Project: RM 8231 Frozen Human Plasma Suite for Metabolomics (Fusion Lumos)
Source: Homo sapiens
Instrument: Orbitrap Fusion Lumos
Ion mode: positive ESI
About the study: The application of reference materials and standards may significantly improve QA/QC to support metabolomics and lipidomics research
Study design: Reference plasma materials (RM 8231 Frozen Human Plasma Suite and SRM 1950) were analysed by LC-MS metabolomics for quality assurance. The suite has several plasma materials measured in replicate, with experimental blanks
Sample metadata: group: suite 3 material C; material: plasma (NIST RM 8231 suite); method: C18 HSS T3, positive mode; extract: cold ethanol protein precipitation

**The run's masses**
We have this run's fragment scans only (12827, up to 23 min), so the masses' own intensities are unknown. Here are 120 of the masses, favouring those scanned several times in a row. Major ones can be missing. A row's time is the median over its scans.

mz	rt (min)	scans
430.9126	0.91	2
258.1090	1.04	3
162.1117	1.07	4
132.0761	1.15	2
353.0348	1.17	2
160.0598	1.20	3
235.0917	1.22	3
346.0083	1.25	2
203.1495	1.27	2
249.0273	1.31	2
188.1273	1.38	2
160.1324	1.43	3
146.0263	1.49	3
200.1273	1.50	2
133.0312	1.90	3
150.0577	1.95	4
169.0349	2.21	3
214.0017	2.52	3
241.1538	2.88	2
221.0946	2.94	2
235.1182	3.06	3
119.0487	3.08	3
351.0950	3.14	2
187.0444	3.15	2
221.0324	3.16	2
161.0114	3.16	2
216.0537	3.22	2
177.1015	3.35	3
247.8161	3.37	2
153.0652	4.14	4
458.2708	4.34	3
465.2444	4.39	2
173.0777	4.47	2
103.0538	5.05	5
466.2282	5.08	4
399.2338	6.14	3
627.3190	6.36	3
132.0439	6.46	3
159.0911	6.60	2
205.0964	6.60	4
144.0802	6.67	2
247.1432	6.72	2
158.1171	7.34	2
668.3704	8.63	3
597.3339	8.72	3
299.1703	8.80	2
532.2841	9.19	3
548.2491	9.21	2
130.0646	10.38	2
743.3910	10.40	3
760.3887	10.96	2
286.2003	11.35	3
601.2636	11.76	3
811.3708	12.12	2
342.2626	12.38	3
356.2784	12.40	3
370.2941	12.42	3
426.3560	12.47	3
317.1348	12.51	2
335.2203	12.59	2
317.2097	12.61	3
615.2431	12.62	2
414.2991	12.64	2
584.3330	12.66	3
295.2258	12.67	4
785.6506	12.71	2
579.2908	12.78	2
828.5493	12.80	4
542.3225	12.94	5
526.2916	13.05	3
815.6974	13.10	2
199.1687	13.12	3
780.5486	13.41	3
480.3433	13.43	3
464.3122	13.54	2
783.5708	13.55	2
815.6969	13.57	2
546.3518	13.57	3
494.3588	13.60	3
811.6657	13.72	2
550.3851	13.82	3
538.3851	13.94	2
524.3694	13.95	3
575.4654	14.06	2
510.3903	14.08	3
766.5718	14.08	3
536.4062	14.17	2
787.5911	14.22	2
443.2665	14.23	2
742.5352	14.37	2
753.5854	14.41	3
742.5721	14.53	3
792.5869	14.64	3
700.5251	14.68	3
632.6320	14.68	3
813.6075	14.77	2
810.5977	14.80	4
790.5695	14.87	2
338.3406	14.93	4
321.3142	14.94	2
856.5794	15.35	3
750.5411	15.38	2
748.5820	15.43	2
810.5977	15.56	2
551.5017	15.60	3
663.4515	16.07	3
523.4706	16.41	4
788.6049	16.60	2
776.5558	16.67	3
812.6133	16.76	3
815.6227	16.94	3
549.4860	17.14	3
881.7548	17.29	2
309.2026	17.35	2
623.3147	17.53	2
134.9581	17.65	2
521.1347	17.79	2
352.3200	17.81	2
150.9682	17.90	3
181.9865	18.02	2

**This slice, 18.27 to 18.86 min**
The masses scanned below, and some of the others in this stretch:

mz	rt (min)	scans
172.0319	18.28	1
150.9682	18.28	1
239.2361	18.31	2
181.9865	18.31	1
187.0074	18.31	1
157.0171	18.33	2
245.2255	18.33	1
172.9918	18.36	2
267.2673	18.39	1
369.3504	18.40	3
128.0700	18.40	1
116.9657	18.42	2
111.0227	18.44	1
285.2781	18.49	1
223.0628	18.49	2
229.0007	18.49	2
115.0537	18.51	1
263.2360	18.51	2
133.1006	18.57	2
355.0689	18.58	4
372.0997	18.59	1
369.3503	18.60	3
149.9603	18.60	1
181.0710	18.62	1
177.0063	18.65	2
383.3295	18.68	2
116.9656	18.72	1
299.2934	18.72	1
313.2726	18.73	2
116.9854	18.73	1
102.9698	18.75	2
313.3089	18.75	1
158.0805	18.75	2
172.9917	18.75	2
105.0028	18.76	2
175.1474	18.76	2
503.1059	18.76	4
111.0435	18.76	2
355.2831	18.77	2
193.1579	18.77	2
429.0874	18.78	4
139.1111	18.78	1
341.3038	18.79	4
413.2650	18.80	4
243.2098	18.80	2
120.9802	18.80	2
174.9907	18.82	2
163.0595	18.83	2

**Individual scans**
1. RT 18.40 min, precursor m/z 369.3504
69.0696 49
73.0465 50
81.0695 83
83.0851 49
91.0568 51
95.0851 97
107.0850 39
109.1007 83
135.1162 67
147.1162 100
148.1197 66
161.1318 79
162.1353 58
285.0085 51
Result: Ion formula C27H45+; adduct and structure open. Class: Steroids and steroid derivatives.
Peaks: 69.0696 = C5H9+ | 81.0695 = C6H9+ | 83.0851 = C6H11+ | 95.0851 = C7H11+ | 107.0850 = C8H11+ | 109.1007 = C8H13+ | 135.1162 = C10H15+ | 147.1162 = C11H15+ | 161.1318 = C12H17+

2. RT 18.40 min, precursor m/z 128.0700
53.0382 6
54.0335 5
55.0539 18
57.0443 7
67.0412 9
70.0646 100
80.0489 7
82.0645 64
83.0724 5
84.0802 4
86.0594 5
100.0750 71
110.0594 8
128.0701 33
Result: Ion formula C6H10NO2+; adduct and structure open.
Peaks: 53.0382 = C4H5+ (loss of C2H5NO2) | 54.0335 = C3H4N+ (loss of C3H6O2) | 55.0539 = C4H7+ (loss of C2H3NO2) | 70.0646 = C4H8N+ (loss of C2H2O2) | 80.0489 = C5H6N+ (loss of CH4O2) | 82.0645 = C5H8N+ (loss of CH2O2) | 84.0802 = C5H10N+ (loss of CO2) | 86.0594 = C4H8NO+ (loss of C2H2O) | 100.0750 = C5H10NO+ (loss of CO) | 110.0594 = C6H8NO+ (loss of H2O) | 128.0701 = precursor

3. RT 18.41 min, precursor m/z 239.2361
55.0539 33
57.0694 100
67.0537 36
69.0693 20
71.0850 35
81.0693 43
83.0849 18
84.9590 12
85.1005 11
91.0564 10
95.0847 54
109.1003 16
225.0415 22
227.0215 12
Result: Ion formula C16H31O+; adduct and structure open. Class: Fatty Acyls.
Peaks: 55.0539 = C4H7+ | 57.0694 = C4H9+ | 67.0537 = C5H7+ | 69.0693 = C5H9+ | 71.0850 = C5H11+ | 81.0693 = C6H9+ | 83.0849 = C6H11+ | 85.1005 = C6H13+ | 95.0847 = C7H11+ | 109.1003 = C8H13+

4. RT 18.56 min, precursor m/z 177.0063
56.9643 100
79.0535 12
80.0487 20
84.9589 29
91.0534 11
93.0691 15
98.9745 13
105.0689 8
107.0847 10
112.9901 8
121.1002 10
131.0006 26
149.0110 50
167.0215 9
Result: Probably not a sample metabolite as such: calcium adduct ion, CaC4H9O5+.

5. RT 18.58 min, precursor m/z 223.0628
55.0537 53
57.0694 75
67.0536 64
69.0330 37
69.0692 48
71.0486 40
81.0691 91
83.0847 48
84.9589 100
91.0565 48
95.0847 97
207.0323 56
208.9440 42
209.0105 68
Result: Fragments with one fitting formula: 95.0847 C7H11+, 83.0847 C6H11+, 81.0691 C6H9+, 71.0486 C4H7O+, 69.0692 C5H9+, 69.0330 C4H5O+, 67.0536 C5H7+, 57.0694 C4H9+, 55.0537 C4H7+.

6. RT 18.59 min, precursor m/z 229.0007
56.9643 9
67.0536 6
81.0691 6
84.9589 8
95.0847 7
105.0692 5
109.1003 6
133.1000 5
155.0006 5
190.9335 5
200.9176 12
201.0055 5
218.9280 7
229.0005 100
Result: Reads as inorganic or metal-containing ion. A better scan would help confirm this.

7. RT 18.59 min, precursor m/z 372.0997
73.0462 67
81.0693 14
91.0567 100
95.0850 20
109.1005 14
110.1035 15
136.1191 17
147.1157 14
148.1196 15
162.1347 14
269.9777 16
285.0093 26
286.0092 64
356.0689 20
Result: Fragments with one fitting formula: 147.1157 C11H15+, 109.1005 C8H13+, 95.0850 C7H11+, 81.0693 C6H9+.

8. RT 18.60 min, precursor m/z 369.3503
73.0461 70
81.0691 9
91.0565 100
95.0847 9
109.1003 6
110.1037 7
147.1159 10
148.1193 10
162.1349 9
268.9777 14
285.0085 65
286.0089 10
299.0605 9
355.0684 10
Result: Ion formula C27H45+; adduct and structure open. A better scan would help confirm this. Some main peaks are unassigned, so the spectrum may be mixed.

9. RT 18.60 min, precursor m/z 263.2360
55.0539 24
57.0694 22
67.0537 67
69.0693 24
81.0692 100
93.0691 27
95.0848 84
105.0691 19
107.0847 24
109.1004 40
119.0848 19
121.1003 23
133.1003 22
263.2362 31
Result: Ion formula C18H31O+; adduct and structure open. Class: Fatty Acyls.
Peaks: 55.0539 = C4H7+ | 57.0694 = C4H9+ | 67.0537 = C5H7+ | 69.0693 = C5H9+ | 81.0692 = C6H9+ | 93.0691 = C7H9+ | 95.0848 = C7H11+ | 105.0691 = C8H9+ | 107.0847 = C8H11+ | 109.1004 = C8H13+ | 119.0848 = C9H11+ | 121.1003 = C9H13+ | 133.1003 = C10H13+ | 263.2362 = precursor

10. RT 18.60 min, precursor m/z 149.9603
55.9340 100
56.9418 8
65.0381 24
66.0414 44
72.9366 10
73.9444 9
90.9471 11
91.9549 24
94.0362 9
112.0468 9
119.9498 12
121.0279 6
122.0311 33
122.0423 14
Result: Probably not a sample metabolite as such: iron adduct ion, FeC2H6O4+.

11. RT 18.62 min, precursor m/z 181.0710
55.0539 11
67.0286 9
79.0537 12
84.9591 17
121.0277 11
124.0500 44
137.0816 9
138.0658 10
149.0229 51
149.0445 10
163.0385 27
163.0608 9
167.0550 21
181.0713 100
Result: Ion C7H9N4O2+, likely [M+H]+ of C7H8N4O2; structure open. Class: Imidazopyrimidines.
Structure candidates for C7H8N4O2 [M+H]+, most likely first: Paraxanthine, Cn1c(O)nc2ncn(C)c2c1=O (0.22) | Theophylline, Cn1c(=O)c2[nH]cnc2n(C)c1=O (0.15) | Theobromine, Cn1cnc2c1c(=O)[nH]c(=O)n2C (0.05) | none of these (0.58)
Peaks: 55.0539 = C4H7+ | 67.0286 = C3H3N2+ | 124.0500 = C5H6N3O+ (loss of C2H3NO) | 137.0816 = C6H9N4+ (loss of CO2) | 138.0658 = C6H8N3O+ (loss of HNCO) | 149.0445 = C6H5N4O+ (loss of CH4O) | 163.0608 = C7H7N4O+ (loss of H2O) | 167.0550 = C6H7N4O2+ (loss of CH2) | 181.0713 = precursor

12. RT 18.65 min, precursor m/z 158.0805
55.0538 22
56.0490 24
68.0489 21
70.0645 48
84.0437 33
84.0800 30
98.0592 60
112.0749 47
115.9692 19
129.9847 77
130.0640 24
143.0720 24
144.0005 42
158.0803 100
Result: Tentative composition C7H12NO3+.
Structure candidates for C7H11NO3 [M+H]+, most likely first: N-acetylproline, CC(=O)N1CCCC1C(=O)O (0.21) | none of these (0.79)
Peaks: 55.0538 = C4H7+ | 56.0490 = C3H6N+ | 68.0489 = C4H6N+ (loss of C3H6O3) | 70.0645 = C4H8N+ (loss of C3H4O3) | 84.0437 = C4H6NO+ (loss of C3H6O2) | 84.0800 = C5H10N+ (loss of C2H2O3) | 98.0592 = C5H8NO+ (loss of C2H4O2) | 112.0749 = C6H10NO+ (loss of CH2O2) | 158.0803 = precursor

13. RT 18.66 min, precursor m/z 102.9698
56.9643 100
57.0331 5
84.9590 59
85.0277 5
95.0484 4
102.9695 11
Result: Probably not a sample metabolite as such: calcium adduct ion, CaCH3O3+.

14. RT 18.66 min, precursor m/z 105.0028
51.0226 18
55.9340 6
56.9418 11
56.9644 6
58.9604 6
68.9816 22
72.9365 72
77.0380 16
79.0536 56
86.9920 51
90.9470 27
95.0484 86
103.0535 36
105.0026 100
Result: Mass differences fit H2O to 86.9920, 2 H2O to 68.9816.

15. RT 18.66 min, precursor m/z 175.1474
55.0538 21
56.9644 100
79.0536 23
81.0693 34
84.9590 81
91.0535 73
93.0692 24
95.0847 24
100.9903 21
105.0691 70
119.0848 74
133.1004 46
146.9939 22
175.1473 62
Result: Ion formula C13H19+; adduct and structure open.
Peaks: 55.0538 = C4H7+ | 79.0536 = C6H7+ (loss of C7H12) | 81.0693 = C6H9+ (loss of C7H10) | 91.0535 = C7H7+ (loss of C6H12) | 93.0692 = C7H9+ (loss of C6H10) | 95.0847 = C7H11+ (loss of C6H8) | 105.0691 = C8H9+ (loss of C5H10) | 119.0848 = C9H11+ (loss of C4H8) | 133.1004 = C10H13+ (loss of C3H6) | 175.1473 = precursor

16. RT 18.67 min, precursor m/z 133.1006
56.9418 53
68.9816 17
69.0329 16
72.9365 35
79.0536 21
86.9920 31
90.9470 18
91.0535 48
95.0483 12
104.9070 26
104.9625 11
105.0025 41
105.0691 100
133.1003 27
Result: Tentative composition C10H13+. A better scan would help confirm this. Some main peaks are unassigned, so the spectrum may be mixed.

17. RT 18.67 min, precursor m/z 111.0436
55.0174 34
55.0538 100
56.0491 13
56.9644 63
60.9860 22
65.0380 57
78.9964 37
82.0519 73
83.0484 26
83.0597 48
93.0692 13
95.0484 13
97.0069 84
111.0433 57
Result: Ion C6H7O2+, likely [M+H]+ of C6H6O2; structure open.

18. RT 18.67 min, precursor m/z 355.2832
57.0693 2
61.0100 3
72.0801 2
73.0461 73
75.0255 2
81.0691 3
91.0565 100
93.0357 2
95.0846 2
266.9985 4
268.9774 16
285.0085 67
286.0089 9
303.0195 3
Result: Reads as siloxane background ion.

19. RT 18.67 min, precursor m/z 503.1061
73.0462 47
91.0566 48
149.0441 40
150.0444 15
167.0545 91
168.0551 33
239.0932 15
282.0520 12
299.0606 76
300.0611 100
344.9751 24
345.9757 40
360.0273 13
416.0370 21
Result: Reads as siloxane background ion.

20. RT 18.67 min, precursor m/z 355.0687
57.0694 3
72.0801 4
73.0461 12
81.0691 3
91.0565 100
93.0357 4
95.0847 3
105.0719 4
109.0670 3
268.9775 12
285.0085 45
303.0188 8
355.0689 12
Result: Reads as siloxane background ion.

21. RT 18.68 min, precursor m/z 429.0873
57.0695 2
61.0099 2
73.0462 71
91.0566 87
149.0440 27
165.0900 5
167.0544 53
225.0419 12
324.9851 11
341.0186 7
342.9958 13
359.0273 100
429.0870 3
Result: Reads as siloxane background ion.

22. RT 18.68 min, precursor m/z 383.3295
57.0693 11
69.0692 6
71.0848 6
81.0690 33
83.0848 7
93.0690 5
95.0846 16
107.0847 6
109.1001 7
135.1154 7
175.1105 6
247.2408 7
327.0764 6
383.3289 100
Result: [M+H]+ of C27H42O; a weak lead is 3,5-cholestadien-7-one, CC(C)CCCC(C)C1CCC2C3C(=O)C=C4C=CCCC4(C)C3CCC12C or something close to it.
Structure candidates for C27H42O [M+H]+, most likely first: 3,5-cholestadien-7-one, CC(C)CCCC(C)C1CCC2C3C(=O)C=C4C=CCCC4(C)C3CCC12C (0.41) | CC(C)CCCC(C)C1CCC2C3=CC=C4CC(=O)CCC4(C)C3CCC21C (0.20) | CC(C)CCCC(C)C1CCC2C3=CC(=O)C4CC=CCC4(C)C3CCC21C (0.06) | none of these (0.33)
Peaks: 57.0693 = C4H9+ | 69.0692 = C5H9+ | 71.0848 = C5H11+ | 81.0690 = C6H9+ | 83.0848 = C6H11+ | 93.0690 = C7H9+ | 95.0846 = C7H11+ | 107.0847 = C8H11+ | 109.1001 = C8H13+ | 135.1154 = C10H15+ | 175.1105 = C12H15O+ | 247.2408 = C18H31+ | 383.3289 = precursor

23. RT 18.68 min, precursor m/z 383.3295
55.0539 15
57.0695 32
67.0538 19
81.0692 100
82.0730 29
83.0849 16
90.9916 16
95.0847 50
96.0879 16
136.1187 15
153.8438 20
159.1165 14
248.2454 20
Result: Ion C27H43O+, likely [M+H]+ of C27H42O; structure open.
Structure candidates for C27H42O [M+H]+, most likely first: 3,5-cholestadien-7-one, CC(C)CCCC(C)C1CCC2C3C(=O)C=C4C=CCCC4(C)C3CCC12C (0.29) | CC(C)CCCC(C)C1CCC2C3C(C=O)=C4C=CCCC4(C)C3CCC12C (0.06) | CCCC1CCC(CCc2ccc(C3CCC(C=O)(CCC)CC3)cc2)CC1 (0.04) | none of these (0.61)
Peaks: 55.0539 = C4H7+ | 57.0695 = C4H9+ | 67.0538 = C5H7+ | 81.0692 = C6H9+ | 83.0849 = C6H11+ | 95.0847 = C7H11+ | 159.1165 = C12H15+

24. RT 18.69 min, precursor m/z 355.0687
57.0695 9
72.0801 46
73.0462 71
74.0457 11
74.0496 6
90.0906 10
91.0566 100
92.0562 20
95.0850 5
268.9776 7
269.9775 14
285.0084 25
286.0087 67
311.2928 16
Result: Fragments with one fitting formula: 95.0850 C7H11+, 90.0906 C4H12NO+, 72.0801 C4H10N+, 57.0695 C4H9+.

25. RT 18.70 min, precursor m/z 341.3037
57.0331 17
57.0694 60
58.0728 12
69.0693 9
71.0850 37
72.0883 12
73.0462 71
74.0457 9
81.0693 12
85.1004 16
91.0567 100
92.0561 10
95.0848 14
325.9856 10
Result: Ion formula C21H41O3+; adduct and structure open. A better scan would help confirm this. Some main peaks are unassigned, so the spectrum may be mixed.

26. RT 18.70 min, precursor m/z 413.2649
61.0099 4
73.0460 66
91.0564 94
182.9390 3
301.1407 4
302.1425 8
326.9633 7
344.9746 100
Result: Tentative composition C24H38NaO4+. A better scan would help confirm this. Some main peaks are unassigned, so the spectrum may be mixed.

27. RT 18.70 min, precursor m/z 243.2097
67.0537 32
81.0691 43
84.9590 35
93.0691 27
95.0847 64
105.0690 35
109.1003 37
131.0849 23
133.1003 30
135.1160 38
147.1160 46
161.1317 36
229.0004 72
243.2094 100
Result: Tentative composition C18H27+.
Peaks: 67.0537 = C5H7+ | 81.0691 = C6H9+ | 93.0691 = C7H9+ | 95.0847 = C7H11+ | 105.0690 = C8H9+ | 109.1003 = C8H13+ | 131.0849 = C10H11+ | 133.1003 = C10H13+ | 135.1160 = C10H15+ | 147.1160 = C11H15+ (loss of C7H12) | 161.1317 = C12H17+ (loss of C6H10) | 243.2094 = precursor

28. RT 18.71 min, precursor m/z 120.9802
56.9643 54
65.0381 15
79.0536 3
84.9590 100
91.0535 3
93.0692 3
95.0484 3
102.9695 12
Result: Probably not a sample metabolite as such: calcium adduct ion, CaCH5O4+.

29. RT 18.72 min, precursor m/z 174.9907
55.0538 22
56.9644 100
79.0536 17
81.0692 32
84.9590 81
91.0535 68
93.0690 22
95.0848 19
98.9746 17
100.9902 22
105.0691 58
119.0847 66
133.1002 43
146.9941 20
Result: Mass differences fit C2H2O3 to 100.9902.

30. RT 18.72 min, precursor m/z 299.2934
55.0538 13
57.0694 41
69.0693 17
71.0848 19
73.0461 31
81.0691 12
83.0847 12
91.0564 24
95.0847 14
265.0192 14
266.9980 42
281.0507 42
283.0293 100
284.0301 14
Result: Ion C19H39O2+, likely [M+H]+ of C19H38O2; structure open.

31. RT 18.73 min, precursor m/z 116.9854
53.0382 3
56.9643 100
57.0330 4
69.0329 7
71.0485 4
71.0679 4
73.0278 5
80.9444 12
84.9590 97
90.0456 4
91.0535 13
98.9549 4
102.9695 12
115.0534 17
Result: Reads as inorganic or metal-containing ion.

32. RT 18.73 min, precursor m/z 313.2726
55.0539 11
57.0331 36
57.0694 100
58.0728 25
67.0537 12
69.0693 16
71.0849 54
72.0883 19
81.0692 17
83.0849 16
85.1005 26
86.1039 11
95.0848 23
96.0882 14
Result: Tentatively the lipid MG 16:0 (C19H38O4, [M+H-H2O]+).
Peaks: 55.0539 = C4H7+ | 57.0331 = C3H5O+ | 57.0694 = C4H9+ | 67.0537 = C5H7+ | 69.0693 = C5H9+ | 71.0849 = C5H11+ | 81.0692 = C6H9+ | 83.0849 = C6H11+ | 85.1005 = C6H13+ | 95.0848 = C7H11+

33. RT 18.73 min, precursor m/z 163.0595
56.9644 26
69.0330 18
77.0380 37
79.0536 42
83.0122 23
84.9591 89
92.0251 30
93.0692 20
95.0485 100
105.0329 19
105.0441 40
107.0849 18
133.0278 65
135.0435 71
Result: Tentative composition C6H11O5+.

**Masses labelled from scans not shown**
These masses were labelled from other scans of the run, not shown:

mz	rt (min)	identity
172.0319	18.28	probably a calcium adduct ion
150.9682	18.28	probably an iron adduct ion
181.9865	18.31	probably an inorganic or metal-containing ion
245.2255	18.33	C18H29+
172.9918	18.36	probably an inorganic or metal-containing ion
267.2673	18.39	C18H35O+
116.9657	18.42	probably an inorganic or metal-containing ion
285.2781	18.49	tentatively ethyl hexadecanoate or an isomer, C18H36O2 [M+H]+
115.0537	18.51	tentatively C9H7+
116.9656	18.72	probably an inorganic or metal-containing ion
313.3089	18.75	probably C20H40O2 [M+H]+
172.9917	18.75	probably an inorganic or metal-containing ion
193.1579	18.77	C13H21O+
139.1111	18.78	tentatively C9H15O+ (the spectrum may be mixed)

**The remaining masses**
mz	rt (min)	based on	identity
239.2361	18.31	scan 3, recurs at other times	C16H31O+ (perhaps background, or a peak's tail)
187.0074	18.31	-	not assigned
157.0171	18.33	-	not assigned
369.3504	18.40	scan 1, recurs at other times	C27H45+ (perhaps background, or a peak's tail)
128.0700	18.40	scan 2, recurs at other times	C6H10NO2+ (perhaps background, or a peak's tail)
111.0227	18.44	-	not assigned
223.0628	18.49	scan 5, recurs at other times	not assigned (perhaps background, or a peak's tail)
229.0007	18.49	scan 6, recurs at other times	probably an inorganic or metal-containing ion (perhaps background, or a peak's tail)
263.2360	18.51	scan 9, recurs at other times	C18H31O+ (perhaps background, or a peak's tail)
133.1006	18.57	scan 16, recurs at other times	tentatively C10H13+ (the spectrum may be mixed) (perhaps background, or a peak's tail)
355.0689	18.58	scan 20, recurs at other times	probably a siloxane background ion (perhaps background, or a peak's tail)
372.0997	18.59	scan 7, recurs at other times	not assigned (perhaps background, or a peak's tail)
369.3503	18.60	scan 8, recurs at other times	probably C27H45+ (the spectrum may be mixed) (perhaps background, or a peak's tail)
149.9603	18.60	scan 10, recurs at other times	probably an iron adduct ion (perhaps background, or a peak's tail)
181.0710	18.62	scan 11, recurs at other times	probably C7H8N4O2 [M+H]+ (perhaps background, or a peak's tail)
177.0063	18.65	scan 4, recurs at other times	probably a calcium adduct ion (perhaps background, or a peak's tail)
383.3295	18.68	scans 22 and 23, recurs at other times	tentatively 3,5-cholestadien-7-one or an isomer, C27H42O [M+H]+ (perhaps background, or a peak's tail)
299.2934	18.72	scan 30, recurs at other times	probably C19H38O2 [M+H]+ (perhaps background, or a peak's tail)
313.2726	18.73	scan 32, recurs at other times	tentatively MG 16:0, C19H38O4 [M+H-H2O]+ (perhaps background, or a peak's tail)
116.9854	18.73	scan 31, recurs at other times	probably an inorganic or metal-containing ion (perhaps background, or a peak's tail)
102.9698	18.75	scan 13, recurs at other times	probably a calcium adduct ion (perhaps background, or a peak's tail)
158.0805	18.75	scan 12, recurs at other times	tentatively C7H12NO3+ (perhaps background, or a peak's tail)
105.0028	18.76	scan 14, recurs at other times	not assigned (perhaps background, or a peak's tail)
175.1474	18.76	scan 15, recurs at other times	C13H19+ (perhaps background, or a peak's tail)
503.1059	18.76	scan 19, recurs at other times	probably a siloxane background ion (perhaps background, or a peak's tail)
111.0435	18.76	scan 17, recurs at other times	probably C6H6O2 [M+H]+ (perhaps background, or a peak's tail)
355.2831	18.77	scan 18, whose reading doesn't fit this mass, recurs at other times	not assigned (perhaps background, or a peak's tail)
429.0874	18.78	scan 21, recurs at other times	probably a siloxane background ion (perhaps background, or a peak's tail)
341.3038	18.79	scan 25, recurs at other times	probably C21H41O3+ (the spectrum may be mixed) (perhaps background, or a peak's tail)
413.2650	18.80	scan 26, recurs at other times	tentatively C24H38NaO4+ (the spectrum may be mixed) (perhaps background, or a peak's tail)
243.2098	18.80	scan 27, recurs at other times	tentatively C18H27+ (perhaps background, or a peak's tail)
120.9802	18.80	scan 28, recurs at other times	probably a calcium adduct ion (perhaps background, or a peak's tail)
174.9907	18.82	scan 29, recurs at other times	not assigned (perhaps background, or a peak's tail)
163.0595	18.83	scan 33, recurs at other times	tentatively C6H11O5+ (perhaps background, or a peak's tail)